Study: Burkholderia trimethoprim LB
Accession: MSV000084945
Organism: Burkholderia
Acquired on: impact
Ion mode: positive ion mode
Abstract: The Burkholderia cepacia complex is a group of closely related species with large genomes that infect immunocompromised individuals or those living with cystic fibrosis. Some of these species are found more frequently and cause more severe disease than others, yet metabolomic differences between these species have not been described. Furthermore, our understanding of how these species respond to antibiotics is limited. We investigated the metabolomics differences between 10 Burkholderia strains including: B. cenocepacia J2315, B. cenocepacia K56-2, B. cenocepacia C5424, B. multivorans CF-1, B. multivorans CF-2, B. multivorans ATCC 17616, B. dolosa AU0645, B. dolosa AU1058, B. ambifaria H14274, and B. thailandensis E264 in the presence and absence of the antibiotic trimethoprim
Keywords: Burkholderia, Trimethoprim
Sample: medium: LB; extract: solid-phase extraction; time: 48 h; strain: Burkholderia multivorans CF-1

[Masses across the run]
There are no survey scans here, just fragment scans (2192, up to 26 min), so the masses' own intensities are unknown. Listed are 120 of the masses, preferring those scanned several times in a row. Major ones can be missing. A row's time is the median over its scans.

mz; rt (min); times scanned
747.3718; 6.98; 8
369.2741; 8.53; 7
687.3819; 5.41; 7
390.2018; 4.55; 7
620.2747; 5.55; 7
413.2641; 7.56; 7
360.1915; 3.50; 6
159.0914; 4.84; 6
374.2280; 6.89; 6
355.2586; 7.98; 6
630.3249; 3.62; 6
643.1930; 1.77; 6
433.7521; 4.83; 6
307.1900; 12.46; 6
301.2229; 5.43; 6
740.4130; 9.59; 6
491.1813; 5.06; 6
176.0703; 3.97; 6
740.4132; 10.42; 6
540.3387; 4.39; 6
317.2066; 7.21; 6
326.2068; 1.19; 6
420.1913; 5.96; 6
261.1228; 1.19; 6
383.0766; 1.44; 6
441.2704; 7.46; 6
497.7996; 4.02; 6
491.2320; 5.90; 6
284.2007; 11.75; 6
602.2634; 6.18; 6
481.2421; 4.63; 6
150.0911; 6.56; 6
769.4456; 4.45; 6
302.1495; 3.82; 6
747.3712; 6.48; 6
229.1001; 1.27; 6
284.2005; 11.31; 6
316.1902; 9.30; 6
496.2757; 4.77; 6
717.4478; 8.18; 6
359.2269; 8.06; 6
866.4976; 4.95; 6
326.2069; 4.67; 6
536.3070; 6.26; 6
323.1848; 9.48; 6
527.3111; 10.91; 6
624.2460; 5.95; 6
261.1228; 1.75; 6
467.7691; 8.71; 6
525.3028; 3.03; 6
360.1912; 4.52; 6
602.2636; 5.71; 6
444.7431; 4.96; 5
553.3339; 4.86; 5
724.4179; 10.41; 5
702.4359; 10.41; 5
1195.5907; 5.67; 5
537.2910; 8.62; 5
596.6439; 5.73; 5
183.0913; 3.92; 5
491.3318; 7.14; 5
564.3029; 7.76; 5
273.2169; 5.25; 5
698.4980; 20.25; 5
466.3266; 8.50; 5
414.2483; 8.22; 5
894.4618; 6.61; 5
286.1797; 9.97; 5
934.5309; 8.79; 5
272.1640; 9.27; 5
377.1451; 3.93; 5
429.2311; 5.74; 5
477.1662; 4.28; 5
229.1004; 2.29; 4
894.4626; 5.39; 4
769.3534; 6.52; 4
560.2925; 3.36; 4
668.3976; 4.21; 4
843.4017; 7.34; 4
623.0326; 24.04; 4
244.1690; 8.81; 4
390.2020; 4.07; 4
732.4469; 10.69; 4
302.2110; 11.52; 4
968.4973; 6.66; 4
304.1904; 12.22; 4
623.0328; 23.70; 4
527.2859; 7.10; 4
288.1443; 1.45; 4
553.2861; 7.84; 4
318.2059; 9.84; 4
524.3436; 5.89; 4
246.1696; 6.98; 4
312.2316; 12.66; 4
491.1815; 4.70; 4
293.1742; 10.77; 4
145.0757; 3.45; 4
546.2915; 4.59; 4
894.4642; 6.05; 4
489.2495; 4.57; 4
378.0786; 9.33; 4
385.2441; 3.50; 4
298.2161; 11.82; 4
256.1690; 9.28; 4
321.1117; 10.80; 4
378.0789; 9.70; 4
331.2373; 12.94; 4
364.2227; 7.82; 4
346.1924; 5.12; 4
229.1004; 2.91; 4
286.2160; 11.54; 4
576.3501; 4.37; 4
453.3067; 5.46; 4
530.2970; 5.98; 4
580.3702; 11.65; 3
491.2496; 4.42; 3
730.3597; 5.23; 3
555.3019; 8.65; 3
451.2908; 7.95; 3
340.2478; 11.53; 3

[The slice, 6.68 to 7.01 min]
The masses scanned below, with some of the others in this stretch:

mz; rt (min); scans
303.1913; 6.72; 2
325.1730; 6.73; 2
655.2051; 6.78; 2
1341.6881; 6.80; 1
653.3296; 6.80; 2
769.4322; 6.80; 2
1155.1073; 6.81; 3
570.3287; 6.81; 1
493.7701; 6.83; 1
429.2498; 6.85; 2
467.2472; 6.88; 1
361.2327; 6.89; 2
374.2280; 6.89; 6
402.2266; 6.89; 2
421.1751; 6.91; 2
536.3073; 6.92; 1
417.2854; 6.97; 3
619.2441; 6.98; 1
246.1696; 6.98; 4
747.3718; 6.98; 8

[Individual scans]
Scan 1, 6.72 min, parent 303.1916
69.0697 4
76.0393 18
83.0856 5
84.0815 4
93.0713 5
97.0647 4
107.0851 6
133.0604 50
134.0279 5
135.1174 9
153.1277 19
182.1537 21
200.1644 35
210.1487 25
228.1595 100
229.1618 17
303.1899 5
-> Likely formula C14H26N2O5 ([M+H]+, ion C14H27N2O5+). Likely class: Carboxylic acids and derivatives.
Structure candidates for C14H26N2O5 [M+H]+, most likely first: CCCCCCCC(O)CC(=O)NCC(=O)NCC(=O)O (in silico): 0.21; something else: 0.79
Fragment ions: m/z 69.0697 C5H9+; m/z 76.0393 C2H6NO2+; m/z 83.0856 C6H11+; m/z 84.0815 C5H10N+; m/z 97.0647 C6H9O+; m/z 107.0851 C8H11+; m/z 133.0604 C4H9N2O3+; m/z 135.1174 C10H15+; m/z 153.1277 C10H17O+; m/z 182.1537 C11H20NO+; m/z 200.1644 C11H22NO2+; m/z 210.1487 C12H20NO2+ (loss of C2H7NO3); m/z 228.1595 C12H22NO3+ (loss of C2H5NO2); m/z 303.1899 C14H27N2O5+ (precursor)

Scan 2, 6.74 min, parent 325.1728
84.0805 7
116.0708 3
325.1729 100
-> Elutes with scan 1, and the two masses fit one molecule, C14H26N2O5, as [M+H]+ there and [M+Na]+ here. That would make the ion C14H26N2NaO5+.
Fragment ions: m/z 84.0805 C5H10N+; m/z 116.0708 C5H10NO2+; m/z 325.1729 C14H26N2NaO5+ (precursor)

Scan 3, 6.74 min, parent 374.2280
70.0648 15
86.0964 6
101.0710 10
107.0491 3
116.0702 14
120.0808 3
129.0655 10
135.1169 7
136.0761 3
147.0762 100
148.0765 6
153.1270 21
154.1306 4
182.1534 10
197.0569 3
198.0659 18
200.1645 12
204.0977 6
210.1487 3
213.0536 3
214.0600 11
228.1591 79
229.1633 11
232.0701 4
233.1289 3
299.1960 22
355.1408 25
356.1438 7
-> Likely formula C17H31N3O6 ([M+H]+, ion C17H32N3O6+).
Structure candidates for C17H31N3O6 [M+H]+, most likely first: CCCCCCCC(O)CC(=O)NCC(=O)NC(C)C(=O)NCC(=O)O (in silico): 0.18; something else: 0.82
Fragment ions: m/z 70.0648 C4H8N+; m/z 86.0964 C5H12N+; m/z 101.0710 C4H9N2O+; m/z 116.0702 C5H10NO2+; m/z 129.0655 C5H9N2O2+; m/z 135.1169 C10H15+; m/z 147.0762 C5H11N2O3+; m/z 148.0765 C9H10NO+; m/z 153.1270 C10H17O+; m/z 182.1534 C11H20NO+; m/z 198.0659 C11H8N3O+; m/z 200.1645 C11H22NO2+; m/z 204.0977 C7H14N3O4+; m/z 228.1591 C12H22NO3+; m/z 299.1960 C15H27N2O4+ (loss of C2H5NO2)

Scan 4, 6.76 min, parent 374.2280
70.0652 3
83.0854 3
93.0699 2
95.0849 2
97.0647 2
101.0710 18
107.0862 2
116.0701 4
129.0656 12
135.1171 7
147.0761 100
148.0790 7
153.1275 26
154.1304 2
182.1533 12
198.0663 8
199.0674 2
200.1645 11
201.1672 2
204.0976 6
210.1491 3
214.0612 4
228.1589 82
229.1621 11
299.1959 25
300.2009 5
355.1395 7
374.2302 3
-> The ion is C17H32N3O6+.
Fragment ions: m/z 101.0710 C4H9N2O+; m/z 116.0701 C5H10NO2+; m/z 129.0656 C5H9N2O2+; m/z 135.1171 C10H15+; m/z 147.0761 C5H11N2O3+; m/z 153.1275 C10H17O+; m/z 182.1533 C11H20NO+; m/z 198.0663 C11H8N3O+; m/z 200.1645 C11H22NO2+; m/z 204.0976 C7H14N3O4+; m/z 228.1589 C12H22NO3+; m/z 299.1959 C15H27N2O4+ (loss of C2H5NO2); m/z 374.2302 C17H32N3O6+ (precursor)

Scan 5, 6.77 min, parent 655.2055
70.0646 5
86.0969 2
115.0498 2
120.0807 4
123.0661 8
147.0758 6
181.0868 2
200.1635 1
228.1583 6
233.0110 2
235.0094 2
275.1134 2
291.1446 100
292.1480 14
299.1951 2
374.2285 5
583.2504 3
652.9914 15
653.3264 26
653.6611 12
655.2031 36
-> Low-mass fragments fit 147.0758 C5H11N2O3+, 123.0661 C5H7N4+, 70.0646 C4H8N+. Tentative formulas, best first: C23H31N10O13+, score 0.16.

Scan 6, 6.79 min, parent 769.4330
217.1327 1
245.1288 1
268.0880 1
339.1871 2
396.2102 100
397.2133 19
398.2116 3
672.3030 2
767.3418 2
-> Tentative composition C34H62N6NaO12+. Another ion of the same compound would help confirm this.
Fragment ions: m/z 396.2102 C17H31N3NaO6+

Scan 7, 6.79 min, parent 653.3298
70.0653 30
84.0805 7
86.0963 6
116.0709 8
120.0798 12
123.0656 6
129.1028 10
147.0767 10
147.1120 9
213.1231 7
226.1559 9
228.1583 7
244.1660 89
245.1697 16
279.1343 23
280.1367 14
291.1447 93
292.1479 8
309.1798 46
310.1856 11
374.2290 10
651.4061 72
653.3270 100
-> Low-mass fragments fit 147.0767 C5H11N2O3+, 123.0656 C4H11O4+, 116.0709 C5H10NO2+, 86.0963 C5H12N+, 84.0805 C5H10N+, 70.0653 C4H8N+. Commonly read as 70.0653 (proline immonium), though other structures fit.

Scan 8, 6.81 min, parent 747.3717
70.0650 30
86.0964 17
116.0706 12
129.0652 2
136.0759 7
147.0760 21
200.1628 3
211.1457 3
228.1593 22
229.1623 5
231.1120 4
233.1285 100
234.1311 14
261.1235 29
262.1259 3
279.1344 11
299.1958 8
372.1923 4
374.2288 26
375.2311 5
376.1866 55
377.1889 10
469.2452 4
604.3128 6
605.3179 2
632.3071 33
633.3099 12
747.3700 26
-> Likely formula C39H50N6O9 ([M+H]+, ion C39H51N6O9+). Likely class: Polypeptides.
Structure candidates for C39H50N6O9 [M+H]+, most likely first: CC(C)CC(NC(=O)C(Cc1ccccc1)NC(=O)C1CCC(=O)N1)C(=O)N1CCCC1C(=O)NC(Cc1ccc(O)cc1)C(=O)N1CCCC1C(=O)O (in silico): 0.16; something else: 0.84
Fragment ions: m/z 70.0650 C4H8N+; m/z 86.0964 C5H12N+; m/z 116.0706 C5H10NO2+; m/z 136.0759 C8H10NO+; m/z 147.0760 C5H11N2O3+; m/z 228.1593 C12H22NO3+; m/z 233.1285 C13H17N2O2+; m/z 261.1235 C14H17N2O3+; m/z 299.1958 C15H27N2O4+; m/z 372.1923 C20H26N3O4+; m/z 374.2288 C17H32N3O6+; m/z 376.1866 C19H26N3O5+; m/z 604.3128 C33H42N5O6+; m/z 632.3071 C34H42N5O7+; m/z 747.3700 C39H51N6O9+ (precursor)

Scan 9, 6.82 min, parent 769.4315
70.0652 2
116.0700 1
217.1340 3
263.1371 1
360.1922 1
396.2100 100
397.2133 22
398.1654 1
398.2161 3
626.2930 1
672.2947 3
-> Likely formula C17H31N3O6 ([2M+Na]+, ion C34H62N6NaO12+). Another ion of the same compound would help confirm this.
Fragment ions: m/z 396.2100 C17H31N3NaO6+

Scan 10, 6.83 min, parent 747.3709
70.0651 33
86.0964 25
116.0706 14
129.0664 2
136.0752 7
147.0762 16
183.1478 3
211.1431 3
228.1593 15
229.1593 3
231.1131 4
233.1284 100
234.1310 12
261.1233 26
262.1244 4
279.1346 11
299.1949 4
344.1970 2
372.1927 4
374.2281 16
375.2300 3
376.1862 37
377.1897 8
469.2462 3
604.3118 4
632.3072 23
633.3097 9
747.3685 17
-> Likely formula C39H50N6O9 ([M+H]+, ion C39H51N6O9+). Likely class: Polypeptides.
Structure candidates for C39H50N6O9 [M+H]+, most likely first: CC(C)CC(NC(=O)C(Cc1ccccc1)NC(=O)C1CCC(=O)N1)C(=O)N1CCCC1C(=O)NC(Cc1ccc(O)cc1)C(=O)N1CCCC1C(=O)O (in silico): 0.16; something else: 0.84
Fragment ions: m/z 70.0651 C4H8N+; m/z 86.0964 C5H12N+; m/z 116.0706 C5H10NO2+; m/z 136.0752 C8H10NO+; m/z 147.0762 C5H11N2O3+; m/z 228.1593 C12H22NO3+; m/z 233.1284 C13H17N2O2+; m/z 261.1233 C14H17N2O3+; m/z 374.2281 C17H32N3O6+; m/z 376.1862 C19H26N3O5+; m/z 632.3072 C34H42N5O7+; m/z 747.3685 C39H51N6O9+ (precursor)

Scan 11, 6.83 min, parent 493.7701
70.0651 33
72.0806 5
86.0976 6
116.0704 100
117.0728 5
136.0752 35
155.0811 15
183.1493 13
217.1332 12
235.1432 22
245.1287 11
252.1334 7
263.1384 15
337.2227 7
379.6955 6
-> Low-mass fragments fit 155.0811 C7H11N2O2+, 136.0752 C8H10NO+, 116.0704 C5H10NO2+, 72.0806 C4H10N+, 70.0651 C4H8N+. Commonly read as 136.0752 (tyrosine immonium), 70.0651 (proline immonium), though other structures fit.

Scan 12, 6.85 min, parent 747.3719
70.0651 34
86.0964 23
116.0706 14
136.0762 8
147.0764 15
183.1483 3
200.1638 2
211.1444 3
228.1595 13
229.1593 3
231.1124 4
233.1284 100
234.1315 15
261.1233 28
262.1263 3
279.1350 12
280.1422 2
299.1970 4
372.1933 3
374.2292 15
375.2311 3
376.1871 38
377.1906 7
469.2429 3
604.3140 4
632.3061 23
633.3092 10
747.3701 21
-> Likely formula C39H50N6O9 ([M+H]+, ion C39H51N6O9+). Likely class: Polypeptides.
Structure candidates for C39H50N6O9 [M+H]+, most likely first: CC(C)CC(NC(=O)C(Cc1ccccc1)NC(=O)C1CCC(=O)N1)C(=O)N1CCCC1C(=O)NC(Cc1ccc(O)cc1)C(=O)N1CCCC1C(=O)O (in silico): 0.16; something else: 0.84
Fragment ions: m/z 70.0651 C4H8N+; m/z 86.0964 C5H12N+; m/z 116.0706 C5H10NO2+; m/z 136.0762 C8H10NO+; m/z 147.0764 C5H11N2O3+; m/z 228.1595 C12H22NO3+; m/z 231.1124 C13H15N2O2+; m/z 233.1284 C13H17N2O2+; m/z 261.1233 C14H17N2O3+; m/z 279.1350 C15H15N6+; m/z 376.1871 C19H26N3O5+; m/z 632.3061 C34H42N5O7+; m/z 747.3701 C39H51N6O9+ (precursor)

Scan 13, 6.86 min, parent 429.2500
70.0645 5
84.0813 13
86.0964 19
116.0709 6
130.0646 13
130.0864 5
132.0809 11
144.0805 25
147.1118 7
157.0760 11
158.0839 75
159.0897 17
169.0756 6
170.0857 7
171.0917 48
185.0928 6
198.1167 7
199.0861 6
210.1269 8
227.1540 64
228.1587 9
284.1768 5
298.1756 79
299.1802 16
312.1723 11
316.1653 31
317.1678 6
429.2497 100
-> Likely formula C23H32N4O4 ([M+H]+, ion C23H33N4O4+).
Fragment ions: m/z 70.0645 C4H8N+; m/z 84.0813 C5H10N+; m/z 86.0964 C5H12N+; m/z 116.0709 C5H10NO2+; m/z 130.0646 C9H8N+; m/z 130.0864 C6H12NO2+; m/z 132.0809 C9H10N+; m/z 144.0805 C10H10N+; m/z 147.1118 C6H15N2O2+; m/z 157.0760 C10H9N2+; m/z 158.0839 C10H10N2+•; m/z 169.0756 C11H9N2+; m/z 171.0917 C11H11N2+; m/z 185.0928 C8H13N2O3+; m/z 199.0861 C12H11N2O+; m/z 210.1269 C15H16N+; m/z 227.1540 C15H19N2+; m/z 298.1756 C14H24N3O4+; m/z 312.1723 C20H24O3+•; m/z 316.1653 C17H22N3O3+; m/z 429.2497 C23H33N4O4+ (precursor)

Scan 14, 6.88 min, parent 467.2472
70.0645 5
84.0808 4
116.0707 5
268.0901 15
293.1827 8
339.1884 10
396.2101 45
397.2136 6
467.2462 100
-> Likely formula C20H36N4O7 ([M+Na]+, ion C20H36N4NaO7+).
Fragment ions: m/z 70.0645 C4H8N+; m/z 84.0808 C5H10N+; m/z 116.0707 C5H10NO2+; m/z 268.0901 C9H15N3NaO5+; m/z 293.1827 C14H26N2NaO3+; m/z 339.1884 C15H28N2NaO5+; m/z 396.2101 C17H31N3NaO6+ (loss of C3H5NO); m/z 467.2462 C20H36N4NaO7+ (precursor)

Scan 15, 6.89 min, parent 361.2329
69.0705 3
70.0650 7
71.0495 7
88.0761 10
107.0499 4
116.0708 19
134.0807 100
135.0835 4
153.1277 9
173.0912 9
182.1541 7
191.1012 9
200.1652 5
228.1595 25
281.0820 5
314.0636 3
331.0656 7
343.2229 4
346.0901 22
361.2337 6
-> Likely formula C17H32N2O6 ([M+H]+, ion C17H33N2O6+). Likely class: Carboxylic acids and derivatives.
Fragment ions: m/z 70.0650 C4H8N+; m/z 71.0495 C4H7O+; m/z 88.0761 C4H10NO+; m/z 116.0708 C5H10NO2+; m/z 134.0807 C5H12NO3+; m/z 153.1277 C10H17O+; m/z 173.0912 C7H13N2O3+; m/z 182.1541 C11H20NO+; m/z 200.1652 C11H22NO2+; m/z 228.1595 C12H22NO3+; m/z 343.2229 C17H31N2O5+ (loss of H2O); m/z 361.2337 C17H33N2O6+ (precursor)

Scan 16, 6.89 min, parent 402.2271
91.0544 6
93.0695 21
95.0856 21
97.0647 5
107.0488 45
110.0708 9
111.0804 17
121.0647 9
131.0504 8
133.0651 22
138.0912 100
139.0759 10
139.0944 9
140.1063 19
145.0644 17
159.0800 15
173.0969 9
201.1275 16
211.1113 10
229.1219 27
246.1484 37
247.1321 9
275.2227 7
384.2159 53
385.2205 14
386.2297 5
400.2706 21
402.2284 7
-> The ion is C23H32NO5+.
Fragment ions: m/z 91.0544 C7H7+; m/z 93.0695 C7H9+; m/z 95.0856 C7H11+; m/z 97.0647 C6H9O+; m/z 107.0488 C7H7O+; m/z 111.0804 C7H11O+; m/z 121.0647 C8H9O+; m/z 133.0651 C9H9O+; m/z 138.0912 C8H12NO+; m/z 139.0759 C8H11O2+; m/z 140.1063 C8H14NO+; m/z 145.0644 C10H9O+; m/z 159.0800 C11H11O+; m/z 173.0969 C12H13O+; m/z 201.1275 C14H17O+; m/z 211.1113 C15H15O+; m/z 229.1219 C15H17O2+; m/z 246.1484 C15H20NO2+; m/z 247.1321 C15H19O3+; m/z 384.2159 C23H30NO4+ (loss of H2O); m/z 402.2284 C23H32NO5+ (precursor)

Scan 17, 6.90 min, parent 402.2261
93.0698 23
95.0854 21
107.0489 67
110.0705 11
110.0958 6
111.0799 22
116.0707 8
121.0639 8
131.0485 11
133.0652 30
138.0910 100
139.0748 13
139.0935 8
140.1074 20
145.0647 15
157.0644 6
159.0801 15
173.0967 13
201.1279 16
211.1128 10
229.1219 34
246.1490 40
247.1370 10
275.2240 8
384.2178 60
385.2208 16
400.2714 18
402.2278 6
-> Likely formula C23H31NO5 ([M+H]+, ion C23H32NO5+).
Fragment ions: m/z 93.0698 C7H9+; m/z 95.0854 C7H11+; m/z 107.0489 C7H7O+; m/z 110.0958 C7H12N+; m/z 111.0799 C7H11O+; m/z 116.0707 C5H10NO2+; m/z 121.0639 C8H9O+; m/z 131.0485 C9H7O+; m/z 133.0652 C9H9O+; m/z 138.0910 C8H12NO+; m/z 139.0748 C8H11O2+; m/z 140.1074 C8H14NO+; m/z 145.0647 C10H9O+; m/z 157.0644 C11H9O+; m/z 159.0801 C11H11O+; m/z 173.0967 C12H13O+; m/z 201.1279 C14H17O+; m/z 229.1219 C15H17O2+; m/z 246.1490 C15H20NO2+; m/z 384.2178 C23H30NO4+ (loss of H2O); m/z 402.2278 C23H32NO5+ (precursor)

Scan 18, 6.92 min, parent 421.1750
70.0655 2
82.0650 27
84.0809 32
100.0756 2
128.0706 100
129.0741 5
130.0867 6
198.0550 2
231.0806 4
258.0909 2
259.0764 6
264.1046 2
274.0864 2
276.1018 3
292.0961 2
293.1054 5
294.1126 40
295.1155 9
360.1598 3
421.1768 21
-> Low-mass fragments fit 128.0706 C6H10NO2+, 84.0809 C5H10N+, 82.0650 C5H8N+. Commonly read as 84.0809 (lysine or pipecolate immonium), though other structures fit.

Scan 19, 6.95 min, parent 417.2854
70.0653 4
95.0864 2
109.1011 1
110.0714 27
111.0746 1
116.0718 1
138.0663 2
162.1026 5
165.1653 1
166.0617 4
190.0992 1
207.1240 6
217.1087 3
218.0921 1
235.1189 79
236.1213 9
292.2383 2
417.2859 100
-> The ion is C23H37N4O3+.
Structure candidates for C23H38N4O4 [M+H-H2O]+, most likely first: CCCCCCCCCCCC(=O)NC(Cc1cnc[nH]1)C(=O)N1CCCC1C(=O)O (in silico): 0.23; something else: 0.77
Fragment ions: m/z 70.0653 C4H8N+; m/z 110.0714 C5H8N3+; m/z 162.1026 C9H12N3+; m/z 166.0617 C7H8N3O2+; m/z 207.1240 C10H15N4O+; m/z 235.1189 C11H15N4O2+; m/z 417.2859 C23H37N4O3+ (precursor)

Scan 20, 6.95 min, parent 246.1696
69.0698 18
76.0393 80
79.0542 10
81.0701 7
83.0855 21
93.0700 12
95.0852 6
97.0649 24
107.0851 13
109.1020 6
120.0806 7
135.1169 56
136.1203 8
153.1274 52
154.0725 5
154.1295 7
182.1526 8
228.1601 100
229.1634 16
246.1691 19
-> C12H23NO4, seen as [M+H]+. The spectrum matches 3-hydroxydecanoyl glycine, CCCCCCCC(O)CC(=O)NCC(=O)O (MSI level 2).
Fragment ions: m/z 69.0698 C5H9+; m/z 76.0393 C2H6NO2+; m/z 79.0542 C6H7+; m/z 81.0701 C6H9+; m/z 83.0855 C6H11+; m/z 93.0700 C7H9+; m/z 95.0852 C7H11+; m/z 97.0649 C6H9O+; m/z 107.0851 C8H11+; m/z 109.1020 C8H13+; m/z 135.1169 C10H15+; m/z 153.1274 C10H17O+ (loss of C2H7NO3); m/z 228.1601 C12H22NO3+ (loss of H2O); m/z 246.1691 C12H24NO4+ (precursor)

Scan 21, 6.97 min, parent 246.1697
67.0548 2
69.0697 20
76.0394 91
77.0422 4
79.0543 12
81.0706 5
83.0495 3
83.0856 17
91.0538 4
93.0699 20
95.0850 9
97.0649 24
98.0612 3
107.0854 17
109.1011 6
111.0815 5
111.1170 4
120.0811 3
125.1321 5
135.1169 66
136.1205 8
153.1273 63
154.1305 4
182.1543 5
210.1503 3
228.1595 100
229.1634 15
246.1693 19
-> C12H23NO4, seen as [M+H]+. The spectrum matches 3-hydroxydecanoyl glycine, CCCCCCCC(O)CC(=O)NCC(=O)O (MSI level 2).
Fragment ions: m/z 67.0548 C5H7+; m/z 69.0697 C5H9+; m/z 76.0394 C2H6NO2+; m/z 79.0543 C6H7+; m/z 81.0706 C6H9+; m/z 83.0495 C5H7O+; m/z 83.0856 C6H11+; m/z 93.0699 C7H9+; m/z 95.0850 C7H11+; m/z 97.0649 C6H9O+; m/z 107.0854 C8H11+; m/z 109.1011 C8H13+; m/z 111.1170 C8H15+; m/z 125.1321 C9H17+; m/z 135.1169 C10H15+; m/z 153.1273 C10H17O+ (loss of C2H7NO3); m/z 182.1543 C11H20NO+ (loss of CH2O2 + H2O); m/z 228.1595 C12H22NO3+ (loss of H2O); m/z 246.1693 C12H24NO4+ (precursor)

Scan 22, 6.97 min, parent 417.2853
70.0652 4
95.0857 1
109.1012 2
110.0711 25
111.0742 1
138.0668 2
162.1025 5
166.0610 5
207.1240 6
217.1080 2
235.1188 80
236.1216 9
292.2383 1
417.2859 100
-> The ion is C23H37N4O3+.
Structure candidates for C23H38N4O4 [M+H-H2O]+, most likely first: CCCCCCCCCCCC(=O)NC(Cc1cnc[nH]1)C(=O)N1CCCC1C(=O)O (in silico): 0.23; something else: 0.77
Fragment ions: m/z 70.0652 C4H8N+; m/z 110.0711 C5H8N3+; m/z 162.1025 C9H12N3+; m/z 166.0610 C7H8N3O2+; m/z 207.1240 C10H15N4O+; m/z 235.1188 C11H15N4O2+; m/z 417.2859 C23H37N4O3+ (precursor)

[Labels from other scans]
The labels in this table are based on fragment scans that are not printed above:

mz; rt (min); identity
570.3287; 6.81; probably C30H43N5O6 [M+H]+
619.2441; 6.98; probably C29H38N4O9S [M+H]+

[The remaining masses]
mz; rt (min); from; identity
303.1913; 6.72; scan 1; probably C14H26N2O5 [M+H]+
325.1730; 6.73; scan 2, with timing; probably [M+Na]+ of the molecule that gives 303.1913 (C14H26N2O5)
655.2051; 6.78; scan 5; unlabelled
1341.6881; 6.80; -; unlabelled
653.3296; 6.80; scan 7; unlabelled
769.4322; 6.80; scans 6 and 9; probably C17H31N3O6 [2M+Na]+
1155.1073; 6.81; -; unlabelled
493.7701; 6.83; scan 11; unlabelled
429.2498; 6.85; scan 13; probably C23H32N4O4 [M+H]+
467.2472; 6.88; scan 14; probably C20H36N4O7 [M+Na]+
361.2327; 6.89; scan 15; probably C17H32N2O6 [M+H]+
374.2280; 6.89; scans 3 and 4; probably C17H31N3O6 [M+H]+
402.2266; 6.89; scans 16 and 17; probably C23H31NO5 [M+H]+
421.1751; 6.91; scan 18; unlabelled
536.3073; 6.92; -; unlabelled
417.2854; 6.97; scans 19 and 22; C23H37N4O3+
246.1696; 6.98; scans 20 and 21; putatively 3-hydroxydecanoyl glycine, C12H23NO4 [M+H]+
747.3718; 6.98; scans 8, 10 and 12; probably C39H50N6O9 [M+H]+

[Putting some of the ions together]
- At 6.72 min, 2 masses probably come from one molecule, C14H26N2O5: 303.1913 [M+H]+ and 325.1730 [M+Na]+.